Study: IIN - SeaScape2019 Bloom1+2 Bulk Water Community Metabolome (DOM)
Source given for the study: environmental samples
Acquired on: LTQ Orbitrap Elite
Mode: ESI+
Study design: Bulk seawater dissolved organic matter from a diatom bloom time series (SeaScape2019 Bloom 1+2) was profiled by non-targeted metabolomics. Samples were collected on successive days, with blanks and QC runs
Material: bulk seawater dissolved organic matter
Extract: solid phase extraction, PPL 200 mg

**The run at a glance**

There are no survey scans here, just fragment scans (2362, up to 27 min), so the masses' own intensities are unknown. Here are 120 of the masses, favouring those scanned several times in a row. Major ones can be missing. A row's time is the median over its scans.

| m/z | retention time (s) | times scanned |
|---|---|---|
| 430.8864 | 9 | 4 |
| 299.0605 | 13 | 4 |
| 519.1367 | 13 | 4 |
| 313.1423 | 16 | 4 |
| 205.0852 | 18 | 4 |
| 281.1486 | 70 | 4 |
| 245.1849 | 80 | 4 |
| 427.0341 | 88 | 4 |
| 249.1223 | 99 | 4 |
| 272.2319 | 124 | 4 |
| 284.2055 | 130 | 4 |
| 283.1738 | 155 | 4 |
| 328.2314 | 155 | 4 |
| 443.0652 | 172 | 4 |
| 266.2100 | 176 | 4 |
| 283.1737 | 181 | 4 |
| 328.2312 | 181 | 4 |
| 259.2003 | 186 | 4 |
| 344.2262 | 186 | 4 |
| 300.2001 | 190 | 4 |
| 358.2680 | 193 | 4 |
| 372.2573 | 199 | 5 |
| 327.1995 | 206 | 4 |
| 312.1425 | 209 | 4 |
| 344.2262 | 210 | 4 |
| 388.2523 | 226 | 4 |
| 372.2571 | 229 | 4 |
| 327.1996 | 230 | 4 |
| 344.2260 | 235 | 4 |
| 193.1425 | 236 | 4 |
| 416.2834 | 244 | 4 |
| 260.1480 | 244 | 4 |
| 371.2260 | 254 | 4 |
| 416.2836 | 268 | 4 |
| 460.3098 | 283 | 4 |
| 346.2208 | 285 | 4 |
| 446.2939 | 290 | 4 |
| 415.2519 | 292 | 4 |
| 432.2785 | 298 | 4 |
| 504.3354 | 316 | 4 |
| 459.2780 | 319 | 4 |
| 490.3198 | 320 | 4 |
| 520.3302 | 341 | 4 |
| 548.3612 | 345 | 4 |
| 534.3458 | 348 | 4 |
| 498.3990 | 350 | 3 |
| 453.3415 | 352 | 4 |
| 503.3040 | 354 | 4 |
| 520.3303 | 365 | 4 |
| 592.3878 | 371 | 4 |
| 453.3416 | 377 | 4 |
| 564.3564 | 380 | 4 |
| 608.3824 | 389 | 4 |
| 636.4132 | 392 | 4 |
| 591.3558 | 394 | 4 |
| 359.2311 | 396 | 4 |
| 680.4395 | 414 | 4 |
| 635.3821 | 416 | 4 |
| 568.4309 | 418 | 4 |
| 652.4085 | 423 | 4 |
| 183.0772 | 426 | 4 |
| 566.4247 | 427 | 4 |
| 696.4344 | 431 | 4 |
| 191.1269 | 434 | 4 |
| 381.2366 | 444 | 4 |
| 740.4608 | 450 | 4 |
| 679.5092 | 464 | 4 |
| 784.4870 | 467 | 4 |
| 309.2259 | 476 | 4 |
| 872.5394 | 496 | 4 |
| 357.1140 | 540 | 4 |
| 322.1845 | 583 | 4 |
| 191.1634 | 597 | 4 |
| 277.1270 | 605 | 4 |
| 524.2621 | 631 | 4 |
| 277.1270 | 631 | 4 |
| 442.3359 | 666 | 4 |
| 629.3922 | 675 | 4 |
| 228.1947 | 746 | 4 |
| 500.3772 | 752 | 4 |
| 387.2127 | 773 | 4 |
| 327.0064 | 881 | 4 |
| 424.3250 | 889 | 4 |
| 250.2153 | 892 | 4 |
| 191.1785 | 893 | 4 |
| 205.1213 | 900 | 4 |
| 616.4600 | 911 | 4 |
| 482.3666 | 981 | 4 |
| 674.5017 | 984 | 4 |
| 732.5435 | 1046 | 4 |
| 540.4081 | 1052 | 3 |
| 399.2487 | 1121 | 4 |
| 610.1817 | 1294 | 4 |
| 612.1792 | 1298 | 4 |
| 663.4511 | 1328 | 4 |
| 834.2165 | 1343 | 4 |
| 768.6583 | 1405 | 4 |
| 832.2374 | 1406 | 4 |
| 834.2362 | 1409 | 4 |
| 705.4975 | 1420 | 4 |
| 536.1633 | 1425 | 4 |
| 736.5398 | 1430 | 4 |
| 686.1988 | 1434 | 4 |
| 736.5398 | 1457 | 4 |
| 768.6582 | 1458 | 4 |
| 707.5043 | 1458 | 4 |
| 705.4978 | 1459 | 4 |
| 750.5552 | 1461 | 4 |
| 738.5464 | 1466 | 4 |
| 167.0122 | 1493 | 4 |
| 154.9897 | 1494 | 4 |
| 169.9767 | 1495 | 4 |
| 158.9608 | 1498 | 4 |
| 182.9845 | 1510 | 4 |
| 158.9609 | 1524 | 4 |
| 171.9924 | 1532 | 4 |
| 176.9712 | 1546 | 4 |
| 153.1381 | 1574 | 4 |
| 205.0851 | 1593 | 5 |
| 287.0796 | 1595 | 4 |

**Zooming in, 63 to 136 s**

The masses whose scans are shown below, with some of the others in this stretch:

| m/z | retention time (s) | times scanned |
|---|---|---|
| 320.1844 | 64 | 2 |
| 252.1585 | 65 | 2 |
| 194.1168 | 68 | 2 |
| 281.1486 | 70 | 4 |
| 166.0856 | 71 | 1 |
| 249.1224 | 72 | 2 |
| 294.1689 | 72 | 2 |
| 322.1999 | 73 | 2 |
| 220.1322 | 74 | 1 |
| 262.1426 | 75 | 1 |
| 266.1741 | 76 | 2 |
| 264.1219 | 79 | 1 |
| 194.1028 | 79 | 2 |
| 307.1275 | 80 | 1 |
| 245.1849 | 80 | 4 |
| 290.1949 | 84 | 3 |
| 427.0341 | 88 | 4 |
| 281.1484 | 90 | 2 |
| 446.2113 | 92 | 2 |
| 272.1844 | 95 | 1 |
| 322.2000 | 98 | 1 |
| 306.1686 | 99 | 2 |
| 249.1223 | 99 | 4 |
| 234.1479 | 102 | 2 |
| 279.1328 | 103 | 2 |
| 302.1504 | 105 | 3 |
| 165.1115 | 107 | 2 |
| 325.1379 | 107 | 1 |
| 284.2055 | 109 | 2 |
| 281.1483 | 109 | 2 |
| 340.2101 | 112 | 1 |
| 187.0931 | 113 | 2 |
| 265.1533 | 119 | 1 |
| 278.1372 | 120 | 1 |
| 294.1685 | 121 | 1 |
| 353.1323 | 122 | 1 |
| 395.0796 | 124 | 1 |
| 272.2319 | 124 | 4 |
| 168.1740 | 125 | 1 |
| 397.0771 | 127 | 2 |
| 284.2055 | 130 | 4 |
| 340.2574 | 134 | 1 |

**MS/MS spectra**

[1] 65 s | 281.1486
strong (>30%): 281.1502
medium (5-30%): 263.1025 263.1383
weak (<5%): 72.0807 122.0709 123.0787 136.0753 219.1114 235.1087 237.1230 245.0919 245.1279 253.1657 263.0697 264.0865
Ion formula probably C14H21N2O4+.
Assigned peaks:
  281.1502 precursor
  263.1383 C14H19N2O3+
  245.1279 C14H17N2O2+
  237.1230 C12H17N2O3+
  219.1114 C12H15N2O2+
  136.0753 C8H10NO+
  72.0807 C4H10N+

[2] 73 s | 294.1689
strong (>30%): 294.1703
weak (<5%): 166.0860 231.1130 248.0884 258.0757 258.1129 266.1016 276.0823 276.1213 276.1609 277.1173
Ion formula probably C16H24NO4+. The call may need more than this one scan.

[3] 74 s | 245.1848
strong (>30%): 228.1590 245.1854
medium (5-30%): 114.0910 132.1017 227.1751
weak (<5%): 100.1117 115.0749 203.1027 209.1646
[M+H]+ of C12H24N2O3, probably N-(6-aminohexanoyl)-6-aminohexanoic acid, NCCCCCC(=O)NCCCCCC(=O)O. Likely class: Fatty Acyls.
Candidates for C12H24N2O3 [M+H]+, with the chance of each:
  N-(6-aminohexanoyl)-6-aminohexanoic acid, NCCCCCC(=O)NCCCCCC(=O)O 0.73
  something else 0.27
Assigned peaks:
  245.1854 precursor
  228.1590 C12H22NO3+
  227.1751 C12H23N2O2+
  132.1017 C6H14NO2+ from *NCCCCCC(=O)O
  114.0910 C6H12NO+ from *C(=O)CCCCCN

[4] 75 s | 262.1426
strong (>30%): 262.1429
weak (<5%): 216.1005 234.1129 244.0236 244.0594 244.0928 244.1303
Ion formula C15H20NO3+; adduct and structure open. This ion alone may not settle the call.

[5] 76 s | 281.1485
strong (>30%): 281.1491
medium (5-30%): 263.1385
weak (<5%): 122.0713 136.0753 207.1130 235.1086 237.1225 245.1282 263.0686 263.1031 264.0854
Ion formula probably C14H21N2O4+. This ion alone may not settle the call.
Assigned peaks:
  281.1491 precursor
  263.1385 C14H19N2O3+
  245.1282 C14H17N2O2+
  237.1225 C12H17N2O3+
  207.1130 C11H15N2O2+
  136.0753 C8H10NO+

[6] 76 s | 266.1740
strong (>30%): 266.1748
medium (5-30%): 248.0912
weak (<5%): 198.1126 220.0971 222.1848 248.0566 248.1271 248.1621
Ion formula C15H24NO3+; adduct and structure open. This scan alone may not settle the call.

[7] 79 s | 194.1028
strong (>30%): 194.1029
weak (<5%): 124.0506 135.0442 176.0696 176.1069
Ion formula probably C8H12N5O+. The call may need more than this one scan.

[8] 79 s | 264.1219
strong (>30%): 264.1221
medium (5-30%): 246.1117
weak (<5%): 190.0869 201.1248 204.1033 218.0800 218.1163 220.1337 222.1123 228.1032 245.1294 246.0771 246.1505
Likely formula C14H17NO4 ([M+H]+, ion C14H18NO4+).
Assigned peaks:
  264.1221 precursor
  246.1117 C14H16NO3+
  222.1123 C12H16NO3+
  220.1337 C13H18NO2+
  218.1163 C13H16NO2+
  218.0800 C12H12NO3+

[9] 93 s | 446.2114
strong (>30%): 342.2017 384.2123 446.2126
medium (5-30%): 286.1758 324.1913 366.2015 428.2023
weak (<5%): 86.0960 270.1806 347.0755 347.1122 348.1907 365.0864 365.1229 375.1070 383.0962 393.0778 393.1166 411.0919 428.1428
Precursor loses H2O to 428.2023. Ranked ion formulas (unconfirmed): C19H32N3O9+, score 0.88. Top candidate: [M+H]+ of C19H31N3O9. Assuming C19H32N3O9+: peaks explained: 428.2023 C19H30N3O8+, 384.2123 C18H30N3O6+, 366.2015 C18H28N3O5+, 348.1907 C18H26N3O4+, 342.2017 C16H28N3O5+, 324.1913 C16H26N3O4+, 286.1758 C13H24N3O4+, 270.1806 C13H24N3O3+.

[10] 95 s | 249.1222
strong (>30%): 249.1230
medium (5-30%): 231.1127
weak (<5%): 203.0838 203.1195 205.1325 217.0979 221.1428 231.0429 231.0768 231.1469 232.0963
Likely formula C13H16N2O3 ([M+H]+, ion C13H17N2O3+).
Assigned peaks:
  249.1230 precursor
  232.0963 C13H14NO3+
  231.1127 C13H15N2O2+

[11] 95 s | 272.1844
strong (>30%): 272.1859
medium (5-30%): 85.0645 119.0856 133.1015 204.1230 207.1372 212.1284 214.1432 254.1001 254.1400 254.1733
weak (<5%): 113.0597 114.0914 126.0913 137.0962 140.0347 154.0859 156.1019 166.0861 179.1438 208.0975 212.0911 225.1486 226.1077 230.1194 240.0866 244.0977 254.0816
Ion formula C14H26NO4+; adduct and structure open. This ion alone may not settle the call.
Assigned peaks:
  272.1859 precursor
  225.1486 C13H21O3+
  214.1432 C11H20NO3+
  212.1284 C11H18NO3+
  207.1372 C13H19O2+
  204.1230 C9H18NO4+
  156.1019 C8H14NO2+
  154.0859 C8H12NO2+
  140.0347 C6H6NO3+
  137.0962 C9H13O+
  133.1015 C10H13+
  126.0913 C7H12NO+
  119.0856 C9H11+
  114.0914 C6H12NO+
  113.0597 C6H9O2+
  85.0645 C5H9O+

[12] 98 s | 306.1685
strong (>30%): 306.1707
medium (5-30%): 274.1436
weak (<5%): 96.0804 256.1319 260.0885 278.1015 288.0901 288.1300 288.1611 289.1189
Ion formula probably C17H24NO4+.
Assigned peaks:
  306.1707 precursor
  274.1436 C16H20NO3+
  256.1319 C16H18NO2+
  96.0804 C6H10N+

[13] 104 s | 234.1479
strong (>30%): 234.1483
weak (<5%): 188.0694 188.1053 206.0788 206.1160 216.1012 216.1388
Ion formula C14H20NO2+; adduct and structure open. This scan alone may not settle the call.

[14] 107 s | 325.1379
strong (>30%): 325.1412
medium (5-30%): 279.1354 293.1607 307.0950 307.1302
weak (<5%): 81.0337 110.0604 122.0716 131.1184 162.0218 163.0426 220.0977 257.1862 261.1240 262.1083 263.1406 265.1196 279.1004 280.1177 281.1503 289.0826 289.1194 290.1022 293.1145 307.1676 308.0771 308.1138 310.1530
Precursor loses CH3NO to 280.1177. Fragments with one fitting formula: 81.0337 C5H5O+.

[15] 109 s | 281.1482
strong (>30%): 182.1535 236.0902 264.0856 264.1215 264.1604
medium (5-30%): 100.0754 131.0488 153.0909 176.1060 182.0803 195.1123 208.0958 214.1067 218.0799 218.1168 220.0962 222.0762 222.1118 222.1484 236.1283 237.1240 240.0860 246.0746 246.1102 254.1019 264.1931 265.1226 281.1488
Precursor loses NH3 to 264.1215, CH3NO to 236.1283, C2H7N to 236.0902, C3H9N to 222.0762. Fragments with one fitting formula: 153.0909 C9H13O2+, 100.0754 C5H10NO+.

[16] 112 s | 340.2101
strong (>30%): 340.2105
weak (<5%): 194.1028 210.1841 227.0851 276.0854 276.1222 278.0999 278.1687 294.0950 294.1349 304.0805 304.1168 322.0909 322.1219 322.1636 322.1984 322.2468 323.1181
Likely calcium adduct ion: CaC12H34N3O5+.

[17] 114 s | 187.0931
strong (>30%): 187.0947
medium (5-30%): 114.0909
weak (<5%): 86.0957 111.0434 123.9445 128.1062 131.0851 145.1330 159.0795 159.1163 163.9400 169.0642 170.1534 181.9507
Ion formula C7H16NaO4+; adduct and structure open. This ion alone may not settle the call.

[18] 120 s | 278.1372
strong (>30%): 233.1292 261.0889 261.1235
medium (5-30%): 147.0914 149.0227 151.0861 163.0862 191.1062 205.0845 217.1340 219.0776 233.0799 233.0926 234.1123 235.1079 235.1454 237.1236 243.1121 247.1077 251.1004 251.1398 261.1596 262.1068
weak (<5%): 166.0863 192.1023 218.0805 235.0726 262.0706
Likely calcium adduct ion: CaC9H24N3O4+.

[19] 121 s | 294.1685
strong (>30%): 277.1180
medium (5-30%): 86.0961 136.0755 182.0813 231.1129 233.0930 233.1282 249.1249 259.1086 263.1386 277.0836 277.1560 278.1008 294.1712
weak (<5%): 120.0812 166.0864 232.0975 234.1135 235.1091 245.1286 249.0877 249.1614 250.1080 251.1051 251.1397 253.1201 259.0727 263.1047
Reads as metal adduct ion.

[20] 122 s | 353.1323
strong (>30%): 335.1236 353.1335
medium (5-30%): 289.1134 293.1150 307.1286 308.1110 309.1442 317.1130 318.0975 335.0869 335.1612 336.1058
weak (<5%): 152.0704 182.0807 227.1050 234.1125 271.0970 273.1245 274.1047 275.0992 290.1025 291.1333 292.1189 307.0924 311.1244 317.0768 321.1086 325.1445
Ion formula probably C16H21N2O7+. The call may need more than this one scan.
Assigned peaks:
  353.1335 precursor
  335.1236 C16H19N2O6+
  318.0975 C16H16NO6+
  317.1130 C16H17N2O5+
  309.1442 C15H21N2O5+
  307.1286 C15H19N2O5+
  307.0924 C14H15N2O6+
  291.1333 C15H19N2O4+
  290.1025 C15H16NO5+
  234.1125 C13H16NO3+
  182.0807 C9H12NO3+
  152.0704 C8H10NO2+

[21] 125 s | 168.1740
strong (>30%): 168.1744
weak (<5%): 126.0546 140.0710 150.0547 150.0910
Ion formula probably C11H22N+.

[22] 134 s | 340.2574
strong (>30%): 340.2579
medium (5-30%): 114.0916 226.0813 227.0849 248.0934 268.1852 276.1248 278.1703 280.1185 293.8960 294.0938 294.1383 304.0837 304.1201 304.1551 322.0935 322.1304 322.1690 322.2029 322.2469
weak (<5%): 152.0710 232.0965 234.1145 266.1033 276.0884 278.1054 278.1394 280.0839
Precursor loses H2O to 322.2469. Fragments with one fitting formula: 114.0916 C6H12NO+.

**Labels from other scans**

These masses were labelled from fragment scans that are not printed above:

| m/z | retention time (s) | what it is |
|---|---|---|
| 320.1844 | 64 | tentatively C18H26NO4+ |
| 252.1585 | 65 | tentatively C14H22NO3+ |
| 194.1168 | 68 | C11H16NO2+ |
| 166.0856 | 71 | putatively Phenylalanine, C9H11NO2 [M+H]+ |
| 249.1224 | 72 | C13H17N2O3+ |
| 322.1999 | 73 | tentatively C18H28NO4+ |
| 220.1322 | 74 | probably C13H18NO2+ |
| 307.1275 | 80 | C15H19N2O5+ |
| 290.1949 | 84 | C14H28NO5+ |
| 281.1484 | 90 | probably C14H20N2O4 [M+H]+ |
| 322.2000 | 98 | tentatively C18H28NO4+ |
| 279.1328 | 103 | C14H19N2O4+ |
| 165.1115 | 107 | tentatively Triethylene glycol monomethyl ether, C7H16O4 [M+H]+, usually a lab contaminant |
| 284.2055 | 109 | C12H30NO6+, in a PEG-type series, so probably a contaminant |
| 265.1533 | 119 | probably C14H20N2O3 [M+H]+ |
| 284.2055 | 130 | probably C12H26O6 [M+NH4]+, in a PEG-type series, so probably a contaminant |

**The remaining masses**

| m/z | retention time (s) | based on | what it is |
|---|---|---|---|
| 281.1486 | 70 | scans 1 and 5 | tentatively C14H21N2O4+ |
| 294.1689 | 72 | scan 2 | tentatively C16H24NO4+ |
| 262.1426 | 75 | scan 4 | probably C15H20NO3+ |
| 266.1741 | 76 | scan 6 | probably C15H24NO3+ |
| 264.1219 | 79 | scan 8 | probably C14H17NO4 [M+H]+ |
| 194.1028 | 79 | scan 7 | tentatively C8H12N5O+ |
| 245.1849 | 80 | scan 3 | likely N-(6-aminohexanoyl)-6-aminohexanoic acid, C12H24N2O3 [M+H]+, usually a lab contaminant |
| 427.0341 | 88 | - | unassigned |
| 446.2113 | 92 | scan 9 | unassigned |
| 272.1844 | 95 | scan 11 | probably C14H26NO4+ |
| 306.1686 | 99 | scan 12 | tentatively C17H24NO4+ |
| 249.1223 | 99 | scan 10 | probably C13H16N2O3 [M+H]+ |
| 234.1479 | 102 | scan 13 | probably C14H20NO2+ |
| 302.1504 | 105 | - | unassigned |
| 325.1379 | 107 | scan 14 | unassigned |
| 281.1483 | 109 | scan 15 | unassigned |
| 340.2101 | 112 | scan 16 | probably a calcium adduct ion |
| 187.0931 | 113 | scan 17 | probably C7H16NaO4+ |
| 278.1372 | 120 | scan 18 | probably a calcium adduct ion |
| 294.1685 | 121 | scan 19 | probably a metal adduct ion |
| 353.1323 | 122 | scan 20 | tentatively C16H21N2O7+ |
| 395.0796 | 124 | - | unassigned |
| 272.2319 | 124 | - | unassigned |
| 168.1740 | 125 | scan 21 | tentatively C11H22N+ |
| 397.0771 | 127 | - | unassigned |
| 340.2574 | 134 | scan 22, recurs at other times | unassigned (perhaps background, or a peak's tail) |